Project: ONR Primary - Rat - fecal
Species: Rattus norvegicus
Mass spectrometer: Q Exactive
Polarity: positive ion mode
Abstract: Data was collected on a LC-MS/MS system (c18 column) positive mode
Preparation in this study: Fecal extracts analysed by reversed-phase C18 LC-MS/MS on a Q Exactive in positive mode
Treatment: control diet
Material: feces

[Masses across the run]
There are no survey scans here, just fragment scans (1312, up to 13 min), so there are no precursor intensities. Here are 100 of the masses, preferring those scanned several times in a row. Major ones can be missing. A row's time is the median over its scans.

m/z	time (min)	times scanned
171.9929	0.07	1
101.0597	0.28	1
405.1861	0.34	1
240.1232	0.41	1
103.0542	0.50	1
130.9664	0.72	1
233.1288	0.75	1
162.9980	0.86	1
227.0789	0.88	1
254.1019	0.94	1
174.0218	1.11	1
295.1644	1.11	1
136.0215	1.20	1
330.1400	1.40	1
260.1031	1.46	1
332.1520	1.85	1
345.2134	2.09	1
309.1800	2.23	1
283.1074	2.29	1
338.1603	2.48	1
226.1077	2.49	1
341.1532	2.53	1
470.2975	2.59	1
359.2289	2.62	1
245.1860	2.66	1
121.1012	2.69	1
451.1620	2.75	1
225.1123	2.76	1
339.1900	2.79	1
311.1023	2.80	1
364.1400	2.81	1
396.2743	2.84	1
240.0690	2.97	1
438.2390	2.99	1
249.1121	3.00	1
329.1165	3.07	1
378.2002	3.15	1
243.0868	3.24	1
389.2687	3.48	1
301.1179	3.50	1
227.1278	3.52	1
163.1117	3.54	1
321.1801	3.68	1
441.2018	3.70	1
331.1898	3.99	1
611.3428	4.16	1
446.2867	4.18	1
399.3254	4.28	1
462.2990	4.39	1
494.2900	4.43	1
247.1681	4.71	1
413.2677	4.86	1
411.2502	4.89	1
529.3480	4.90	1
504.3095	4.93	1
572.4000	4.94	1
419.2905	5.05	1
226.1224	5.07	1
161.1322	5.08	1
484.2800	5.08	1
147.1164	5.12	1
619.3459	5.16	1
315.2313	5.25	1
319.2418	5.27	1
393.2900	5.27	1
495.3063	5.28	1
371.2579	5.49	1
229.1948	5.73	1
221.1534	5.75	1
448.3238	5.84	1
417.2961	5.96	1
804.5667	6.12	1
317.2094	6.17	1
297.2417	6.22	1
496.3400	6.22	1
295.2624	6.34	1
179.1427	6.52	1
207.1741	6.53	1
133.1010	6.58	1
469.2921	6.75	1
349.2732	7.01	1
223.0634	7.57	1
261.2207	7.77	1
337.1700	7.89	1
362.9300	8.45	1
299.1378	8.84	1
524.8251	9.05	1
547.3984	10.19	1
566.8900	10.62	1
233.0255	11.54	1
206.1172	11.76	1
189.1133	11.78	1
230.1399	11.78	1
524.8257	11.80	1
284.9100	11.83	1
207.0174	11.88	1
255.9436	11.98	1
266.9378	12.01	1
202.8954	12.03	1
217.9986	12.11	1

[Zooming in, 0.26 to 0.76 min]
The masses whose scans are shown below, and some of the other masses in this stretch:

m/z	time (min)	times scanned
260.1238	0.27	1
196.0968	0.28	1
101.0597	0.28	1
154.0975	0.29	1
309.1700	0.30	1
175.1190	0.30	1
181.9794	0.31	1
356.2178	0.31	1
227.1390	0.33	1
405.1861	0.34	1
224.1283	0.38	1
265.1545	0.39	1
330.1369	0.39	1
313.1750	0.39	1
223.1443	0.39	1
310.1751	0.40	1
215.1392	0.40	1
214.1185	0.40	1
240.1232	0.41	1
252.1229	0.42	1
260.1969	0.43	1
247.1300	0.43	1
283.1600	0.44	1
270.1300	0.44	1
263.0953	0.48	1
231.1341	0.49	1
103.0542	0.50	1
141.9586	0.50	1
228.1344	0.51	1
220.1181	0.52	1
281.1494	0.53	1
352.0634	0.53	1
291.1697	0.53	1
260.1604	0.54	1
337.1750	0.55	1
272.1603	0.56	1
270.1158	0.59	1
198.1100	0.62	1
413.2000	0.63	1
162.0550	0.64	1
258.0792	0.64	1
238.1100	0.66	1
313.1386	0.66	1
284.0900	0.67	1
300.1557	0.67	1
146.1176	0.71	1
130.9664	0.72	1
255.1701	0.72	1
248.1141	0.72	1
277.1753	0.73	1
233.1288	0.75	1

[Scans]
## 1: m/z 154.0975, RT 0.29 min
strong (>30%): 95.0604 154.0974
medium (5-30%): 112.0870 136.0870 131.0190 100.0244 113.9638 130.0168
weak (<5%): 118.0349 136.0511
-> Ion formula C7H12N3O+; adduct and structure open. This ion alone may not settle the call. (p = 0.91).
Assigned peaks:
  95.0604: C5H7N2+
  112.0870: C5H10N3+
  136.0870: C7H10N3+
  154.0974: C7H12N3O+ (precursor)

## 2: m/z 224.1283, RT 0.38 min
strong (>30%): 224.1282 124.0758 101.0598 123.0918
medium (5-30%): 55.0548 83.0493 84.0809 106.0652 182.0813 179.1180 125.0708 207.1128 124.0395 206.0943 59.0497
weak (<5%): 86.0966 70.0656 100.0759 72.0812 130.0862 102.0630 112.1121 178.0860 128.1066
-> Ion formula C12H18NO3+; adduct and structure open. (p = 0.99).
Assigned peaks:
  55.0548: C4H7+
  59.0497: C3H7O+
  70.0656: C4H8N+
  72.0812: C4H10N+
  83.0493: C5H7O+
  84.0809: C5H10N+
  86.0966: C5H12N+
  100.0759: C5H10NO+
  101.0598: C5H9O2+
  106.0652: C7H8N+
  112.1121: C7H14N+
  124.0395: C6H6NO2+
  124.0758: C7H10NO+
  128.1066: C7H14NO+
  130.0862: C6H12NO2+
  178.0860: C10H12NO2+
  182.0813: C9H12NO3+
  224.1282: C12H18NO3+ (precursor)

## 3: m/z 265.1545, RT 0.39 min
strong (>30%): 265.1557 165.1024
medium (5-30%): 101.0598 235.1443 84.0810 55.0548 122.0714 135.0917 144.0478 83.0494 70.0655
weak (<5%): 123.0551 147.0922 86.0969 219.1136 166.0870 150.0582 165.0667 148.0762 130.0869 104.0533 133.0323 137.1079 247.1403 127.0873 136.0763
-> Ion formula C14H21N2O3+; adduct and structure open. This ion alone may not settle the call. (p = 0.97).
Assigned peaks:
  55.0548: C4H7+
  70.0655: C4H8N+
  83.0494: C5H7O+
  84.0810: C5H10N+
  86.0969: C5H12N+
  101.0598: C5H9O2+
  123.0551: C6H7N2O+
  127.0873: C6H11N2O+
  130.0869: C6H12NO2+
  135.0917: C8H11N2+
  136.0763: C8H10NO+
  137.1079: C8H13N2+
  147.0922: C9H11N2+
  148.0762: C9H10NO+
  165.0667: C8H9N2O2+
  165.1024: C9H13N2O+
  166.0870: C9H12NO2+
  219.1136: C12H15N2O2+
  235.1443: C13H19N2O2+
  265.1557: C14H21N2O3+ (precursor)

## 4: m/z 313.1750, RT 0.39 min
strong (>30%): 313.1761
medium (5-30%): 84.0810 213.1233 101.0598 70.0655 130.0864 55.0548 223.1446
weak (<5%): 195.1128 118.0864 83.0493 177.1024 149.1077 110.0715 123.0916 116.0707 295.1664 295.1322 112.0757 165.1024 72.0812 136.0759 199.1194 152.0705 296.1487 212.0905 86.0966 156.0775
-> Best ion formula, uncertain: C15H25N2O5+. (p = 0.50).
Assigned peaks:
  55.0548: C4H7+
  70.0655: C4H8N+
  72.0812: C4H10N+
  83.0493: C5H7O+
  84.0810: C5H10N+
  86.0966: C5H12N+
  101.0598: C5H9O2+
  112.0757: C6H10NO+
  116.0707: C5H10NO2+
  118.0864: C5H12NO2+
  123.0916: C7H11N2+
  130.0864: C6H12NO2+
  136.0759: C8H10NO+
  149.1077: C9H13N2+
  152.0705: C8H10NO2+
  165.1024: C9H13N2O+
  177.1024: C10H13N2O+
  195.1128: C10H15N2O2+
  213.1233: C10H17N2O3+
  223.1446: C12H19N2O2+
  295.1664: C15H23N2O4+
  296.1487: C15H22NO5+
  313.1761: C15H25N2O5+ (precursor)

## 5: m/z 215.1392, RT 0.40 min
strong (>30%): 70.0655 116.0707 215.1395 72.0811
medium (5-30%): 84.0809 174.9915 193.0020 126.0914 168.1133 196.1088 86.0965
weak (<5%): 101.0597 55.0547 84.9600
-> Ion C10H19N2O3+, likely [M+H]+ of C10H18N2O3; structure open. (p = 0.93). Likely class: Carboxylic acids and derivatives.
Assigned peaks:
  55.0547: C4H7+
  70.0655: C4H8N+
  72.0811: C4H10N+
  84.0809: C5H10N+
  86.0965: C5H12N+
  101.0597: C5H9O2+
  116.0707: C5H10NO2+
  126.0914: C7H12NO+
  215.1395: C10H19N2O3+ (precursor)

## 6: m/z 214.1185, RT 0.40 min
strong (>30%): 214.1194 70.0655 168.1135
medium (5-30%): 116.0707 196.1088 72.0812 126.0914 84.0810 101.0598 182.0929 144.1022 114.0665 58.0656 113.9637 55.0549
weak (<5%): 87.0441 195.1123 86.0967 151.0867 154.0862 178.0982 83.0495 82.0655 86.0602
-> Ion C9H16N3O3+, likely [M+H]+ of C9H15N3O3; structure open. (p = 0.88).
Chance of each structure for C9H15N3O3 [M+H]+:
  CC(C)C(NC(=O)C=CC(=N)N)C(=O)O (in silico) 0.08
  CC(CO)NC(Cc1cnc[nH]1)C(=O)O 0.03
  none of these 0.89
Assigned peaks:
  55.0549: C4H7+
  58.0656: C3H8N+
  70.0655: C4H8N+
  72.0812: C4H10N+
  82.0655: C5H8N+
  83.0495: C5H7O+
  84.0810: C5H10N+
  86.0602: C4H8NO+
  86.0967: C5H12N+
  87.0441: C4H7O2+
  101.0598: C5H9O2+
  114.0665: C4H8N3O+
  116.0707: C5H10NO2+
  126.0914: C7H12NO+
  144.1022: C7H14NO2+
  151.0867: C8H11N2O+
  154.0862: C8H12NO2+
  168.1135: C8H14N3O+
  178.0982: C9H12N3O+
  182.0929: C8H12N3O2+
  196.1088: C9H14N3O2+
  214.1194: C9H16N3O3+ (precursor)

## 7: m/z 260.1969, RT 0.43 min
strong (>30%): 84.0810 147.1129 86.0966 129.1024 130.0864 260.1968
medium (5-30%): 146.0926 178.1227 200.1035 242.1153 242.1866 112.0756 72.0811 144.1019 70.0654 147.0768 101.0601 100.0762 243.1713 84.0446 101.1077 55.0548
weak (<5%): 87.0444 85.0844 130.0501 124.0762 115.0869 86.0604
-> Ion formula C12H26N3O3+; adduct and structure open. (p = 1.00). Likely class: Carboxylic acids and derivatives.
Assigned peaks:
  55.0548: C4H7+
  70.0654: C4H8N+
  72.0811: C4H10N+
  84.0446: C4H6NO+
  84.0810: C5H10N+
  86.0604: C4H8NO+
  86.0966: C5H12N+
  87.0444: C4H7O2+
  100.0762: C5H10NO+
  101.0601: C5H9O2+
  101.1077: C5H13N2+
  112.0756: C6H10NO+
  115.0869: C5H11N2O+
  124.0762: C7H10NO+
  129.1024: C6H13N2O+
  130.0501: C5H8NO3+
  130.0864: C6H12NO2+
  144.1019: C7H14NO2+
  146.0926: C5H12N3O2+
  147.0768: C5H11N2O3+
  147.1129: C6H15N2O2+
  178.1227: C11H16NO+
  242.1866: C12H24N3O2+
  243.1713: C12H23N2O3+
  260.1968: C12H26N3O3+ (precursor)

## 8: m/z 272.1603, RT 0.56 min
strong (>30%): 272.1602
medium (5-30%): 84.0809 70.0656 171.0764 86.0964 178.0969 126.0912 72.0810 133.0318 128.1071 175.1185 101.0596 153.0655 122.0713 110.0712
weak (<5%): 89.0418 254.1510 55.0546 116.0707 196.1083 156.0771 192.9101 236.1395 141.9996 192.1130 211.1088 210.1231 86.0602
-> Best ion formula, uncertain: C12H22N3O4+. (p = 0.50).
Assigned peaks:
  55.0546: C4H7+
  70.0656: C4H8N+
  72.0810: C4H10N+
  84.0809: C5H10N+
  86.0602: C4H8NO+
  86.0964: C5H12N+
  101.0596: C5H9O2+
  110.0712: C5H8N3+
  116.0707: C5H10NO2+
  122.0713: C6H8N3+
  126.0912: C7H12NO+
  128.1071: C7H14NO+
  153.0655: C7H9N2O2+
  156.0771: C6H10N3O2+
  171.0764: C7H11N2O3+
  178.0969: C9H12N3O+
  192.1130: C10H14N3O+
  196.1083: C9H14N3O2+
  210.1231: C10H16N3O2+
  211.1088: C10H15N2O3+
  236.1395: C12H18N3O2+
  254.1510: C12H20N3O3+
  272.1602: C12H22N3O4+ (precursor)

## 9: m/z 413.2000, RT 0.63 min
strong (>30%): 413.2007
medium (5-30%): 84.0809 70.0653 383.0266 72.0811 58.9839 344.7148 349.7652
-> Low-mass fragments fit 84.0809 C5H10N+, 72.0811 C4H10N+, 70.0653 C4H8N+. Formula candidates: C22H29N4O2S+ 0.11; C30H25N2+ 0.10. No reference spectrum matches.

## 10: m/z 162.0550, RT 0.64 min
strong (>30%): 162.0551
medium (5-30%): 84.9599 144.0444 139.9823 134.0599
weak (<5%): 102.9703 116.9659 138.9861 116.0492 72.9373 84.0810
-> Best ion formula, uncertain: C9H8NO2+.

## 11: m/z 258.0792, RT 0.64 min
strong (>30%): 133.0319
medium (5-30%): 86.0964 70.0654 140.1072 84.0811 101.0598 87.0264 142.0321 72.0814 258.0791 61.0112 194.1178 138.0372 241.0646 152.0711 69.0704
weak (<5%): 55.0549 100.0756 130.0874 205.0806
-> Formula candidates: C11H16NO4S+ 0.78. Top candidate: [M+H]+ of C11H15NO4S. If C11H16NO4S+: assigned product ions: 194.1178 C11H16NO2+, 152.0711 C8H10NO2+, 142.0321 C6H8NOS+, 140.1072 C8H14NO+, 138.0372 C7H8NS+, 133.0319 C5H9O2S+, 101.0598 C5H9O2+, 100.0756 C5H10NO+, 87.0264 C4H7S+, 86.0964 C5H12N+, 84.0811 C5H10N+, 72.0814 C4H10N+, 70.0654 C4H8N+, 69.0704 C5H9+, 61.0112 C2H5S+, 55.0549 C4H7+. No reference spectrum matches.

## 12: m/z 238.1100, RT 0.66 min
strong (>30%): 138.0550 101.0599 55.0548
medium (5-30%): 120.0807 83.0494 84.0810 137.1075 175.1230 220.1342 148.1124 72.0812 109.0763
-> Low-mass fragments fit 148.1124 C10H14N+, 137.1075 C8H13N2+, 120.0807 C8H10N+, 109.0763 C6H9N2+, 101.0599 C5H9O2+, 84.0810 C5H10N+, 72.0812 C4H10N+, 55.0548 C4H7+. Formula candidates: C9H20NO4S+ 0.39. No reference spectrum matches.

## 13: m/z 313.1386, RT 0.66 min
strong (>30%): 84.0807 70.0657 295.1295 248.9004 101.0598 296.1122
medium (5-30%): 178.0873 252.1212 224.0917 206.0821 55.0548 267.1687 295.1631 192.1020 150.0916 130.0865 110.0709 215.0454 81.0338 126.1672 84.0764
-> Best ion formula, uncertain: C14H21N2O6+. (p = 0.74).
Assigned peaks:
  55.0548: C4H7+
  70.0657: C4H8N+
  81.0338: C5H5O+
  84.0807: C5H10N+
  101.0598: C5H9O2+
  130.0865: C6H12NO2+
  150.0916: C9H12NO+
  178.0873: C10H12NO2+
  192.1020: C11H14NO2+
  206.0821: C11H12NO3+
  215.0454: C11H7N2O3+
  224.0917: C11H14NO4+
  295.1295: C14H19N2O5+
  296.1122: C14H18NO6+

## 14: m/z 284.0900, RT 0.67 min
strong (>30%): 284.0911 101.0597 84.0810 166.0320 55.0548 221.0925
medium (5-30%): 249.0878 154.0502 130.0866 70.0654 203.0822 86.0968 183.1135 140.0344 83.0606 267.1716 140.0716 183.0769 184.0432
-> Best ion formula, uncertain: C14H15NNaO4+. This ion alone may not settle the call. (p = 0.51).
Assigned peaks:
  55.0548: C4H7+
  70.0654: C4H8N+
  84.0810: C5H10N+
  101.0597: C5H9O2+
  130.0866: C6H12NO2+
  140.0344: C6H6NO3+
  140.0716: C7H10NO2+
  154.0502: C7H8NO3+
  284.0911: C14H15NNaO4+ (precursor)

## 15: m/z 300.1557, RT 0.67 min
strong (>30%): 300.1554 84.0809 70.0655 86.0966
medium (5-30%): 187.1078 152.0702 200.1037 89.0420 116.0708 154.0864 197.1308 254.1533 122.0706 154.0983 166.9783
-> Best ion formula, uncertain: C13H22N3O5+. This ion alone may not settle the call. (p = 0.75).
Assigned peaks:
  70.0655: C4H8N+
  84.0809: C5H10N+
  86.0966: C5H12N+
  116.0708: C5H10NO2+
  122.0706: C6H8N3+
  152.0702: C8H10NO2+
  154.0864: C8H12NO2+
  154.0983: C7H12N3O+
  187.1078: C8H15N2O3+
  200.1037: C8H14N3O3+
  300.1554: C13H22N3O5+ (precursor)

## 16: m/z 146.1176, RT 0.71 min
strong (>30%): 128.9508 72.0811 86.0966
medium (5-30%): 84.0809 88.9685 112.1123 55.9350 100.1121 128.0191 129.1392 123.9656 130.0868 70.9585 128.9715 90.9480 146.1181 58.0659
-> Ion formula C7H16NO2+; adduct and structure open.

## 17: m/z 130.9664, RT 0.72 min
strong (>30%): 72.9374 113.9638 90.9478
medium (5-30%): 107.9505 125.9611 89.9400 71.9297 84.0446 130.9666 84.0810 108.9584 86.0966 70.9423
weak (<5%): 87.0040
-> Likely inorganic or metal-containing ion. (p = 0.80)

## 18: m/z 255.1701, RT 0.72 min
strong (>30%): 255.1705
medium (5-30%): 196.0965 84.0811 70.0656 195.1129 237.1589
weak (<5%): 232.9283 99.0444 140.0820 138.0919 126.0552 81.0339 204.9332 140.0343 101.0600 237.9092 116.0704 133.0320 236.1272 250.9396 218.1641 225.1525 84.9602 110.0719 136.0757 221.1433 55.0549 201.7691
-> Best ion formula, uncertain: C13H23N2O3+. (p = 0.57).
Assigned peaks:
  55.0549: C4H7+
  70.0656: C4H8N+
  81.0339: C5H5O+
  84.0811: C5H10N+
  99.0444: C5H7O2+
  101.0600: C5H9O2+
  116.0704: C5H10NO2+
  126.0552: C6H8NO2+
  136.0757: C8H10NO+
  138.0919: C8H12NO+
  140.0343: C6H6NO3+
  195.1129: C10H15N2O2+
  196.0965: C10H14NO3+
  237.1589: C13H21N2O2+
  255.1705: C13H23N2O3+ (precursor)

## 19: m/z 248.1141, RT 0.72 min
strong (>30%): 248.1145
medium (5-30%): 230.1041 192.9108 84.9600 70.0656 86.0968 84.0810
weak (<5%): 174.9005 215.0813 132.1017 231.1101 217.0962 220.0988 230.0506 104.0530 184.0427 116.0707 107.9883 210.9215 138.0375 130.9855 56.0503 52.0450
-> Neutral losses: H2O to 230.1041. Low-mass fragments fit 116.0707 C5H10NO2+, 86.0968 C5H12N+, 84.0810 C5H10N+, 70.0656 C4H8N+, 56.0503 C3H6N+. Formula: undetermined. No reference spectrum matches.

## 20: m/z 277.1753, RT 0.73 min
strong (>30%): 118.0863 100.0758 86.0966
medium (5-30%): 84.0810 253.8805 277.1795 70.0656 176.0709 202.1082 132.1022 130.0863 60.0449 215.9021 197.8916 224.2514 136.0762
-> Ion C12H25N2O5+, likely [M+H]+ of C12H24N2O5; structure open. (p = 0.95). Likely class: Carboxylic acids and derivatives.
Assigned peaks:
  60.0449: C2H6NO+
  70.0656: C4H8N+
  84.0810: C5H10N+
  86.0966: C5H12N+
  100.0758: C5H10NO+
  118.0863: C5H12NO2+
  130.0863: C6H12NO2+
  132.1022: C6H14NO2+
  136.0762: C8H10NO+
  202.1082: C9H16NO4+

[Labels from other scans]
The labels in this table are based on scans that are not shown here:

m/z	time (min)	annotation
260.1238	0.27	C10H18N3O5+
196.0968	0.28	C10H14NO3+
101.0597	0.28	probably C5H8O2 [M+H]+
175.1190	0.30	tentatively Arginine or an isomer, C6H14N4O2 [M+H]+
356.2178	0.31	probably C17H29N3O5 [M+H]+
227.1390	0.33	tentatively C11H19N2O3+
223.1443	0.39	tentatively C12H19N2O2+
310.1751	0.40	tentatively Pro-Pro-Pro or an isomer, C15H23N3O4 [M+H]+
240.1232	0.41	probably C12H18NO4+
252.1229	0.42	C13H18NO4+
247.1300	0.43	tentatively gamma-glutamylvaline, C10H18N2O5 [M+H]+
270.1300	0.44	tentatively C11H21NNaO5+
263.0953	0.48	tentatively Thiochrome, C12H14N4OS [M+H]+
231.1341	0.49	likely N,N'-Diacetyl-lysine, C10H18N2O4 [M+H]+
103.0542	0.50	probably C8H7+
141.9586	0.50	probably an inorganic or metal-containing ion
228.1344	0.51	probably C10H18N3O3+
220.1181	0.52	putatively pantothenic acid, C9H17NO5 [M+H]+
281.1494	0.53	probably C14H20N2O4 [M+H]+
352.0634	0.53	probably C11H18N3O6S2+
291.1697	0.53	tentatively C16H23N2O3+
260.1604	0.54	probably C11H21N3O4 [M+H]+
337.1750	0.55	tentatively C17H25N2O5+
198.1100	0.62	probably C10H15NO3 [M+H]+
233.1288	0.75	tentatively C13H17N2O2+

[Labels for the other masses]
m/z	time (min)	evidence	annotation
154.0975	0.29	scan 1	probably C7H12N3O+
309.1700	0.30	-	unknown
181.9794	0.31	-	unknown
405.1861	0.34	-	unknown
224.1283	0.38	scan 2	C12H18NO3+
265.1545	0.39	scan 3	probably C14H21N2O3+
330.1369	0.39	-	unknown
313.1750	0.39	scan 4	tentatively C15H25N2O5+
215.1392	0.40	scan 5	probably C10H18N2O3 [M+H]+
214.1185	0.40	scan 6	probably C9H15N3O3 [M+H]+
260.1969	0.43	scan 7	C12H26N3O3+
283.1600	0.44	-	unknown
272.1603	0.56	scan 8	tentatively C12H22N3O4+
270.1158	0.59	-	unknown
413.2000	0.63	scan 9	unknown
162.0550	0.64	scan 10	tentatively C9H8NO2+
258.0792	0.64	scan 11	unknown
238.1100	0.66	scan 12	unknown
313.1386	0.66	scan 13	tentatively C14H21N2O6+
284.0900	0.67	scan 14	tentatively C14H15NNaO4+
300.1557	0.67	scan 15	tentatively C13H22N3O5+
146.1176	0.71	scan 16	probably C7H16NO2+
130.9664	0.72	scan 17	probably an inorganic or metal-containing ion
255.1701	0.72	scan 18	tentatively C13H23N2O3+
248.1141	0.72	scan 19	unknown
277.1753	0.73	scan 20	probably C12H24N2O5 [M+H]+